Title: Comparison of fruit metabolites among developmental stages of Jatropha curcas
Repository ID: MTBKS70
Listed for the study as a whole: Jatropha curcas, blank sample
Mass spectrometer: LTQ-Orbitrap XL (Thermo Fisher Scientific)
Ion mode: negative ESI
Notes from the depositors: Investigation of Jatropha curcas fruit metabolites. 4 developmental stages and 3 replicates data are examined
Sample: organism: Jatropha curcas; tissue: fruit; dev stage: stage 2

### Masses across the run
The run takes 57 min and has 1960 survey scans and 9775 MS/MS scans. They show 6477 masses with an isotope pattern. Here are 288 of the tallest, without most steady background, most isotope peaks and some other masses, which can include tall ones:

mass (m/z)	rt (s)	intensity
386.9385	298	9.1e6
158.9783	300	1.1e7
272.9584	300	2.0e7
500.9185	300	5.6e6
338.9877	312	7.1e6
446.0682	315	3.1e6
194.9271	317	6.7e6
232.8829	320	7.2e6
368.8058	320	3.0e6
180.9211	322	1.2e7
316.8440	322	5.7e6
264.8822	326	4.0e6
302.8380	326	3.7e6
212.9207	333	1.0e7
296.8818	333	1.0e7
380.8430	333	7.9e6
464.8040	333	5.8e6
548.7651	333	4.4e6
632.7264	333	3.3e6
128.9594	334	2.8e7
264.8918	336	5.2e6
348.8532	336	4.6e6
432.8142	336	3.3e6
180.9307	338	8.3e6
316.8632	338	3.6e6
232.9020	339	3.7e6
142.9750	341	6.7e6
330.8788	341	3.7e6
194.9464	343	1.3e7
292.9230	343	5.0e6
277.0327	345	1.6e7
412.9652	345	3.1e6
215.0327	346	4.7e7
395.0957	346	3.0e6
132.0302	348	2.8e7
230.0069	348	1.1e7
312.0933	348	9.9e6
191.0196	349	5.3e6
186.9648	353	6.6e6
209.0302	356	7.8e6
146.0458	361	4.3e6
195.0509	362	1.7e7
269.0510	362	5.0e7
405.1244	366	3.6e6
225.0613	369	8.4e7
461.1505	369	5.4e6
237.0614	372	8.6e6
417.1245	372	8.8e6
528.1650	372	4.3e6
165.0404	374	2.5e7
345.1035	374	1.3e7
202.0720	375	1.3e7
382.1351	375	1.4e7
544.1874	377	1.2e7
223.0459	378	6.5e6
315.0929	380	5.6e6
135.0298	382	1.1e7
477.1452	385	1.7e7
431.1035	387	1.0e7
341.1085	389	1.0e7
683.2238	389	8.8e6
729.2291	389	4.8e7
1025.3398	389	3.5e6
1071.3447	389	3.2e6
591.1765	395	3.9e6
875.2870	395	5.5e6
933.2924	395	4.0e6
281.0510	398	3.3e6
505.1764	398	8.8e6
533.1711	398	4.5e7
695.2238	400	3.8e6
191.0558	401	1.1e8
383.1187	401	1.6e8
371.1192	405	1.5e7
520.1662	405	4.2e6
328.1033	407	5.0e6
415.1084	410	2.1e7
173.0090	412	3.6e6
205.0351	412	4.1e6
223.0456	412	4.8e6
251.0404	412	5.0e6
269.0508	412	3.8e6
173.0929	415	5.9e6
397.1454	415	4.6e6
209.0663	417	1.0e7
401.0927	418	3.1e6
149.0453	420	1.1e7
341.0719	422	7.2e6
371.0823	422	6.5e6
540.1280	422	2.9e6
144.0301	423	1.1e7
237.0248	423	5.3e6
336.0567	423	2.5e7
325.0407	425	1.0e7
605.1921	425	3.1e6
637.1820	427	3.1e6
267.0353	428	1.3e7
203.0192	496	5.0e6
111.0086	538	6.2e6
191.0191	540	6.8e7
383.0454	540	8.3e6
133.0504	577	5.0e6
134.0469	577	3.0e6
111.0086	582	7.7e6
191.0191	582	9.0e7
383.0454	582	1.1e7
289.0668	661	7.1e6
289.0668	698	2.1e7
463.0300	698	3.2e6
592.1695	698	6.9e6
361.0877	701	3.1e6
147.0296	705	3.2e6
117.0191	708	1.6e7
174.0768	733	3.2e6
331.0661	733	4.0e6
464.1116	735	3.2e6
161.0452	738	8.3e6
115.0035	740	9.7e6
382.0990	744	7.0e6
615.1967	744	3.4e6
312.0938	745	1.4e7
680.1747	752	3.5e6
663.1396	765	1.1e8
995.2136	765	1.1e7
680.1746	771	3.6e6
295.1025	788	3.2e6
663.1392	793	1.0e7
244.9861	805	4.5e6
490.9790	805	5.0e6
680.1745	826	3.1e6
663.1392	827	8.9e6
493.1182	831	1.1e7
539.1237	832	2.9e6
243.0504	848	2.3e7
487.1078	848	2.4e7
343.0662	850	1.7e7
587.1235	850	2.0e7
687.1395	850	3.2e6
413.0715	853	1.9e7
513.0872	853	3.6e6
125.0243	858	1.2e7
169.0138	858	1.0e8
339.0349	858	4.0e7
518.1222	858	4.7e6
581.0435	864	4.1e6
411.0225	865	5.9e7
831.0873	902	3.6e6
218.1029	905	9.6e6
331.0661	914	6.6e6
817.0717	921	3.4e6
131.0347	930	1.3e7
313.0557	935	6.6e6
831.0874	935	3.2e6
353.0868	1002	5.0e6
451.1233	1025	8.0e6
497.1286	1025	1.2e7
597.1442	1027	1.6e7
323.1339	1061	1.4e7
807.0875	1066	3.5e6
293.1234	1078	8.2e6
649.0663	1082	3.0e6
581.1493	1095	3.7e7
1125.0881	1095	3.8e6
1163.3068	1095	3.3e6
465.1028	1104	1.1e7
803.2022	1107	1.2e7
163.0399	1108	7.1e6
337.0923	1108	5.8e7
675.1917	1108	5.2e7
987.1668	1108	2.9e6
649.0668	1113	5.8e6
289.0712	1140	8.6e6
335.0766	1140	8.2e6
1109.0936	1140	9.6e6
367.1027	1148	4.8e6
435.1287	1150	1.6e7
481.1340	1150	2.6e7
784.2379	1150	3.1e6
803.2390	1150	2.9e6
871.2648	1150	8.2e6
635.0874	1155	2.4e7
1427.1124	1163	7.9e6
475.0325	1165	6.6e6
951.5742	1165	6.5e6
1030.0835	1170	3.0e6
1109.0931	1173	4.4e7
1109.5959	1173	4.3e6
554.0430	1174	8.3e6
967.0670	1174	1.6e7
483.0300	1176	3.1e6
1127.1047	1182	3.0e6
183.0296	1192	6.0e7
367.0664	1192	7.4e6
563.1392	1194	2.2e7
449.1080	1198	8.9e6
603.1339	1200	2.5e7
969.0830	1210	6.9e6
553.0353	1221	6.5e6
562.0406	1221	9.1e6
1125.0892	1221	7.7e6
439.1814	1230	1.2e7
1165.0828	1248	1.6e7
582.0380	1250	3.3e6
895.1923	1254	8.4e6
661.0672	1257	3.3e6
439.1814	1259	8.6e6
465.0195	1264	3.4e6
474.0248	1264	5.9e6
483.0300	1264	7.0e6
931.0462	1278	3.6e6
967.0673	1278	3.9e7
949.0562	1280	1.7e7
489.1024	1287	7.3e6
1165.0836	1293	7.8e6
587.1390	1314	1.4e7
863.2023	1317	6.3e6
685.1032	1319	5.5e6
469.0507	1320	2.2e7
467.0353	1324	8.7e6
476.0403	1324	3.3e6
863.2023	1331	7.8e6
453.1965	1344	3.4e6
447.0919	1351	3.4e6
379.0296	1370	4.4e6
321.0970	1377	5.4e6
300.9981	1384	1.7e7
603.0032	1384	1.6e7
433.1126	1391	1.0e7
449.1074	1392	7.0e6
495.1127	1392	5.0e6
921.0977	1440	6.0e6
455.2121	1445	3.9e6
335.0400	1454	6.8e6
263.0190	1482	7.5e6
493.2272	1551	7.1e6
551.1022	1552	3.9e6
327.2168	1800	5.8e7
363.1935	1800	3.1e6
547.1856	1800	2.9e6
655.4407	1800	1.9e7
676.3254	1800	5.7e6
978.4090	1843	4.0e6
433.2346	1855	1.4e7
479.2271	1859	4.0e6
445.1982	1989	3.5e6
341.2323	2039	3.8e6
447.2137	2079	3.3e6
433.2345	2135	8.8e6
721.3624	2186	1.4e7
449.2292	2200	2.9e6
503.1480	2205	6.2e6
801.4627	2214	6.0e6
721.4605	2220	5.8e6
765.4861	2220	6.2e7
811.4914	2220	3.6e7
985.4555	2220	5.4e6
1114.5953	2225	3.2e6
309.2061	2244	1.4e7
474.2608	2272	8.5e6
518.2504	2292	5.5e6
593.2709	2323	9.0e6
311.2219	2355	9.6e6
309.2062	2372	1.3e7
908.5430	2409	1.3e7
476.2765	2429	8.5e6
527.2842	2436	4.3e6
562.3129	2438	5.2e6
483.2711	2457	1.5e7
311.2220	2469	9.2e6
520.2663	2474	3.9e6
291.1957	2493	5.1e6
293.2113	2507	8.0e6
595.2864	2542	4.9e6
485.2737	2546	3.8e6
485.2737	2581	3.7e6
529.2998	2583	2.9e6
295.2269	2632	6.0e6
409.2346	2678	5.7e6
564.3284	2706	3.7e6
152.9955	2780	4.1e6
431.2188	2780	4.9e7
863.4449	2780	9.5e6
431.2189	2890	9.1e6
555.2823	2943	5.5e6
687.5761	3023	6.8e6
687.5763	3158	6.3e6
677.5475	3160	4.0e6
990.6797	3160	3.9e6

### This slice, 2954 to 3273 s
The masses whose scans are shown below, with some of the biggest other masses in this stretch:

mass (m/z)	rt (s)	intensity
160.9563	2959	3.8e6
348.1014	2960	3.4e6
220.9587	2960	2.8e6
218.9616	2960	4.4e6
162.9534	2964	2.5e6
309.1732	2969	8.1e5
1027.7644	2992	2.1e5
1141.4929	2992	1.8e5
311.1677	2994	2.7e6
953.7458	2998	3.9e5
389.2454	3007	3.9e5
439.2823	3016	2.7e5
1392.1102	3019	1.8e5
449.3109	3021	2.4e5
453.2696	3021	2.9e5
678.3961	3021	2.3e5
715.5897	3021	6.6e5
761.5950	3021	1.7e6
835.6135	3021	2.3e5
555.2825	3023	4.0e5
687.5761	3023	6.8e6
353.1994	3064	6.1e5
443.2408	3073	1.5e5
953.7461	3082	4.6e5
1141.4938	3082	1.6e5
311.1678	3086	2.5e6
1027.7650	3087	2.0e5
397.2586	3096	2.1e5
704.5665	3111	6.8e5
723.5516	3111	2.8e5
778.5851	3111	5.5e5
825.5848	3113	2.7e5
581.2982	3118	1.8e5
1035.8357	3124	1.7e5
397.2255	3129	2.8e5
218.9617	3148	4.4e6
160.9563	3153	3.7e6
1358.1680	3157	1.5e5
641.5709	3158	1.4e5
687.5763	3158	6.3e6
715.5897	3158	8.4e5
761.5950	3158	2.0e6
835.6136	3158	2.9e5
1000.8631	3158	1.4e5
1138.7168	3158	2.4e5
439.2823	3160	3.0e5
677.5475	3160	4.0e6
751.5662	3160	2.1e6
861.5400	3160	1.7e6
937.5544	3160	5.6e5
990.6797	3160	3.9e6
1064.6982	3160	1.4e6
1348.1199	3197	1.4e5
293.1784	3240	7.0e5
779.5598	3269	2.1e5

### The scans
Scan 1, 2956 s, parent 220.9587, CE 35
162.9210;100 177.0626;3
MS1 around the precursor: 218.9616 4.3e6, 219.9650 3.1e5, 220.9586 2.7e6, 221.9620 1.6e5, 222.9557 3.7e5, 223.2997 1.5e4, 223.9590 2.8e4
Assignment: Best ion formula, uncertain: C8H5Cl2O3-. The selected precursor is its M+2 isotope peak.

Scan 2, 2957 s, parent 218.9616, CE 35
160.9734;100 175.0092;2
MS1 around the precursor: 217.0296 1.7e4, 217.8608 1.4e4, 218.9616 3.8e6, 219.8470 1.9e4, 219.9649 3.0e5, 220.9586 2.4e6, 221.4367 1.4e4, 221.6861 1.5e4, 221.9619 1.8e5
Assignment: Best ion formula, uncertain: C8H5Cl2O3-. Much of the strong signal is not assigned to this ion.

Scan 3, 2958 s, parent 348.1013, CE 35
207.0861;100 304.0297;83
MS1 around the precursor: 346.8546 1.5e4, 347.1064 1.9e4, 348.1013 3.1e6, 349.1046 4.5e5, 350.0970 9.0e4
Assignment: Tentatively Ampicillin, CC1(C)SC2C(NC(=O)C(N)c3ccccc3)C(=O)N2C1C(=O)O or a related isomer (C16H19N3O4S, [M-H]-). This scan alone may not settle the call.
Peak assignments: 207.0861 C12H15OS-

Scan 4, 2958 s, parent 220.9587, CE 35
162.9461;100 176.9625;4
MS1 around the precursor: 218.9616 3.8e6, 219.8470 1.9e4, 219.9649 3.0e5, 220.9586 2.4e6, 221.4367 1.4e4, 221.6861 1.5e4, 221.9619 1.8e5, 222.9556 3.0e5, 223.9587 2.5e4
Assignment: Composition C8H5Cl2O3-; not identified further. The selected precursor is its M+2 isotope peak.

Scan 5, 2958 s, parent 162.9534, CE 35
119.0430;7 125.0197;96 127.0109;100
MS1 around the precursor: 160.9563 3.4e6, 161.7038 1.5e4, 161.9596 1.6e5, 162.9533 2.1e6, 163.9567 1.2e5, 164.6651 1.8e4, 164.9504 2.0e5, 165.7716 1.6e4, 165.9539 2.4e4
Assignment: Likely inorganic or metal-containing ion. This scan alone may not settle the call.

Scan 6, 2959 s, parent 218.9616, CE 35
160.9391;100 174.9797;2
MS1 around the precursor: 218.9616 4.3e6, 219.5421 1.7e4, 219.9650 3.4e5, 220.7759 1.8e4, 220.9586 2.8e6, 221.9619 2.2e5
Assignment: Composition C8H5Cl2O3-; not identified further. This scan alone may not settle the call. Much of the strong signal is not assigned to this ion.

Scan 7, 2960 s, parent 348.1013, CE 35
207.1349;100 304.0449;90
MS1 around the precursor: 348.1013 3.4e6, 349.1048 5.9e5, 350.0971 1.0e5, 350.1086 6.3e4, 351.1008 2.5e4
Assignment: Best ion formula, uncertain: C16H18N3O4S-. This scan alone may not settle the call. Much of the strong signal is not assigned to this ion.

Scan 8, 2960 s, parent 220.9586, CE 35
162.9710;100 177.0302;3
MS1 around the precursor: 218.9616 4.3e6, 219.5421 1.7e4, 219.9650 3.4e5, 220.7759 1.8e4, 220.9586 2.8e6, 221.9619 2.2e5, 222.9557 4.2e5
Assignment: Tentatively 2,4-Dichlorophenoxyacetic acid, O=C(O)COc1ccc(Cl)cc1Cl or a related isomer (C8H6Cl2O3, [M-H]-). The selected precursor is its M+2 isotope peak.

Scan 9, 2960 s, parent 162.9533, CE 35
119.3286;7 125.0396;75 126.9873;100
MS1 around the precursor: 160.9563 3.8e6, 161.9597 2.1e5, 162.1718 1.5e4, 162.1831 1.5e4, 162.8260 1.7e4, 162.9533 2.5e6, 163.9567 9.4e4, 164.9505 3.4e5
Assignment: Likely inorganic or metal-containing ion. This scan alone may not settle the call.

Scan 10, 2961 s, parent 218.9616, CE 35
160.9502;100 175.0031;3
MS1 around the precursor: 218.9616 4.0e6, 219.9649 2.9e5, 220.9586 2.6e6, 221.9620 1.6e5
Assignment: [M-H]- of C8H6Cl2O3; best candidate, uncertain: 2,4-Dichlorophenoxyacetic acid, O=C(O)COc1ccc(Cl)cc1Cl. Much of the strong signal is not assigned to this ion.

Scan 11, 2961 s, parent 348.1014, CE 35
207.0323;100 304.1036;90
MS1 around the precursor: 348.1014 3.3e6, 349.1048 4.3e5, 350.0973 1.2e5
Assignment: Tentatively Ampicillin, CC1(C)SC2C(NC(=O)C(N)c3ccccc3)C(=O)N2C1C(=O)O or a related isomer (C16H19N3O4S, [M-H]-). This scan alone may not settle the call.

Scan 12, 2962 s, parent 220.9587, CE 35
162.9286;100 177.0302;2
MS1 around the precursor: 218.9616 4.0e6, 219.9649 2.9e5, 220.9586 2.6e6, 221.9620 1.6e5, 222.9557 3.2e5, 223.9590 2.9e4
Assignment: Composition C8H5Cl2O3-; not identified further. The selected precursor is its M+2 isotope peak.

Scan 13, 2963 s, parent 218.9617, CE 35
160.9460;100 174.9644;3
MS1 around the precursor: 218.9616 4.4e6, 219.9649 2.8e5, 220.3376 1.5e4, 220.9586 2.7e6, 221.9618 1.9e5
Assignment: Best ion formula, uncertain: C8H5Cl2O3-. This scan alone may not settle the call. Much of the strong signal is not assigned to this ion.

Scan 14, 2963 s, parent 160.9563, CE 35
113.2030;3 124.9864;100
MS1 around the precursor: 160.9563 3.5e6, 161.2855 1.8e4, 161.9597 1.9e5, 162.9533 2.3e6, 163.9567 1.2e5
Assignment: Composition C6H3Cl2O-; not identified further. May be an in-source fragment. Much of the strong signal is not assigned to this ion.

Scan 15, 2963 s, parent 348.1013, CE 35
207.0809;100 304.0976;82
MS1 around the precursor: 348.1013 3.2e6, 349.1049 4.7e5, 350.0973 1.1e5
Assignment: Best ion formula, uncertain: C16H18N3O4S-. This scan alone may not settle the call.

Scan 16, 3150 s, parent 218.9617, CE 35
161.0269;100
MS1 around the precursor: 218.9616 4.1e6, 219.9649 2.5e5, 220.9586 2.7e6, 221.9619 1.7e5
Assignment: Best ion formula, uncertain: C8H5Cl2O3-. This scan alone may not settle the call. Much of the strong signal is not assigned to this ion.

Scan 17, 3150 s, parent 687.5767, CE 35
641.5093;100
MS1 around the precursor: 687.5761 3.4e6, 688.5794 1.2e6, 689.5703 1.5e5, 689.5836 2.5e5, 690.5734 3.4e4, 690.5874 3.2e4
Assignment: Likely inorganic or metal-containing ion. This scan alone may not settle the call.

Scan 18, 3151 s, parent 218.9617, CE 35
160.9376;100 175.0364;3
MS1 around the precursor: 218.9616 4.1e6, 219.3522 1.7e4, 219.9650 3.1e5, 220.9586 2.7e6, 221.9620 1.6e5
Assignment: Best ion formula, uncertain: C8H5Cl2O3-. Much of the strong signal is not assigned to this ion.

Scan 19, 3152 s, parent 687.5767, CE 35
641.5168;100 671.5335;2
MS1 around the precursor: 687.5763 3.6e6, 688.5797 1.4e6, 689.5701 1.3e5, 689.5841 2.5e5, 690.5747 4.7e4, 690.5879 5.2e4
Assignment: Likely inorganic or metal-containing ion. This scan alone may not settle the call.

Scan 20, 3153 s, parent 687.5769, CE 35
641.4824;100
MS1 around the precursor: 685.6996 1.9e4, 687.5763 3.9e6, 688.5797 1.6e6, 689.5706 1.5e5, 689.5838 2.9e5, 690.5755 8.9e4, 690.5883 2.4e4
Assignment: Likely inorganic or metal-containing ion. This scan alone may not settle the call.

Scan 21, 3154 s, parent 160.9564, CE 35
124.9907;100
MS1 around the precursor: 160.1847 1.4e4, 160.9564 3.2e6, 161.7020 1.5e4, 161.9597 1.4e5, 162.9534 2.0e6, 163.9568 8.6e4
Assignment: Best ion formula, uncertain: C6H3Cl2O-. May be an in-source fragment. Much of the strong signal is not assigned to this ion.

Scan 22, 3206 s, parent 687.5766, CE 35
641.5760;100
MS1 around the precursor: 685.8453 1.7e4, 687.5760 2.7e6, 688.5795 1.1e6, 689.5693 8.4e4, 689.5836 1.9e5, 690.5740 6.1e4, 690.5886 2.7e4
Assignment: Likely inorganic or metal-containing ion. This scan alone may not settle the call.

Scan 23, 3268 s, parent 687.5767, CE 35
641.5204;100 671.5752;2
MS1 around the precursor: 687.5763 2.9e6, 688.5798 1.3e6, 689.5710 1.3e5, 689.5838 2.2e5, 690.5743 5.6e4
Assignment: Likely inorganic or metal-containing ion. This scan alone may not settle the call.

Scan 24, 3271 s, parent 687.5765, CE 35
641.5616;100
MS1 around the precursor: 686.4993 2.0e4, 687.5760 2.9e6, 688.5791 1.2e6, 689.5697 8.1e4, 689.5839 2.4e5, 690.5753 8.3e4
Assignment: Likely inorganic or metal-containing ion. This scan alone may not settle the call.

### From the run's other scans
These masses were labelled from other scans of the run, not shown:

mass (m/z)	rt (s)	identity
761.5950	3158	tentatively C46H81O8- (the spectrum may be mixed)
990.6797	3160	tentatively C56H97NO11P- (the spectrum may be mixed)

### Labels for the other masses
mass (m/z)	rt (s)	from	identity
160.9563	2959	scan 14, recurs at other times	probably C6H3Cl2O- (the spectrum may be mixed) (perhaps background, or a peak's tail)
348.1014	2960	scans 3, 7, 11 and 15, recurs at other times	tentatively Ampicillin or an isomer, C16H19N3O4S [M-H]- (perhaps background, or a peak's tail)
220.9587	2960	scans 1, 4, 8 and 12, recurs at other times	perhaps an isotope peak of C8H5Cl2O3- (perhaps background, or a peak's tail)
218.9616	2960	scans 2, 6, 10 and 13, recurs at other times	tentatively 2,4-Dichlorophenoxyacetic acid, C8H6Cl2O3 [M-H]- (the spectrum may be mixed) (perhaps background, or a peak's tail)
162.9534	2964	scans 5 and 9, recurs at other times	probably an inorganic or metal-containing ion (perhaps background, or a peak's tail)
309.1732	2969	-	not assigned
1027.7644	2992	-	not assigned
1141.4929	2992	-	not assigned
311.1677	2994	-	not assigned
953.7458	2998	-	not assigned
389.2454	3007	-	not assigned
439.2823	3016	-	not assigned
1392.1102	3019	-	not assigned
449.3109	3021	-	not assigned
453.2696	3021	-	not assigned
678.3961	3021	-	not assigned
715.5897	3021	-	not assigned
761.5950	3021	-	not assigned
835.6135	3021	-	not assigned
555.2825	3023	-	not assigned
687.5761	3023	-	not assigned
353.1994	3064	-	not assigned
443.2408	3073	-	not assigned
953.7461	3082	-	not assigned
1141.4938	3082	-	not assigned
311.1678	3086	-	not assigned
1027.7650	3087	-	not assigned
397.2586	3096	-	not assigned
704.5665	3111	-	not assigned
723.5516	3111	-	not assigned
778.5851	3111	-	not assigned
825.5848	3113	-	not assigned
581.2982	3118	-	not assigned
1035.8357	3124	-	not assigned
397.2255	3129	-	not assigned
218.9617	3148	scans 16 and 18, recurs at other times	tentatively C8H5Cl2O3- (the spectrum may be mixed) (perhaps background, or a peak's tail)
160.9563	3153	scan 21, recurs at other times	tentatively C6H3Cl2O- (the spectrum may be mixed) (perhaps background, or a peak's tail)
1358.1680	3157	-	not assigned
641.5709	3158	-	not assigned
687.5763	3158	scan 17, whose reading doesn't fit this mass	not assigned
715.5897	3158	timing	probably [M-H]- of the molecule that gives 761.5950 (tentatively C45H80O6)
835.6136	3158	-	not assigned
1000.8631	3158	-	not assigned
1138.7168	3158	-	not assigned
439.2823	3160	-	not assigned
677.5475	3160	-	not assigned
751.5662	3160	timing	probably [M+Cl]- of the molecule that gives 761.5950 (tentatively C45H80O6)
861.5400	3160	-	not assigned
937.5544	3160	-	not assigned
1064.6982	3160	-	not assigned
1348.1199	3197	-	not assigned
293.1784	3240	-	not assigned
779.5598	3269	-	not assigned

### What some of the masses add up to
- At 3158 s, 3 masses probably come from one molecule, C45H80O6: 761.5950 [M+HCOO]-, 715.5897 [M-H]- and 751.5662 [M+Cl]-.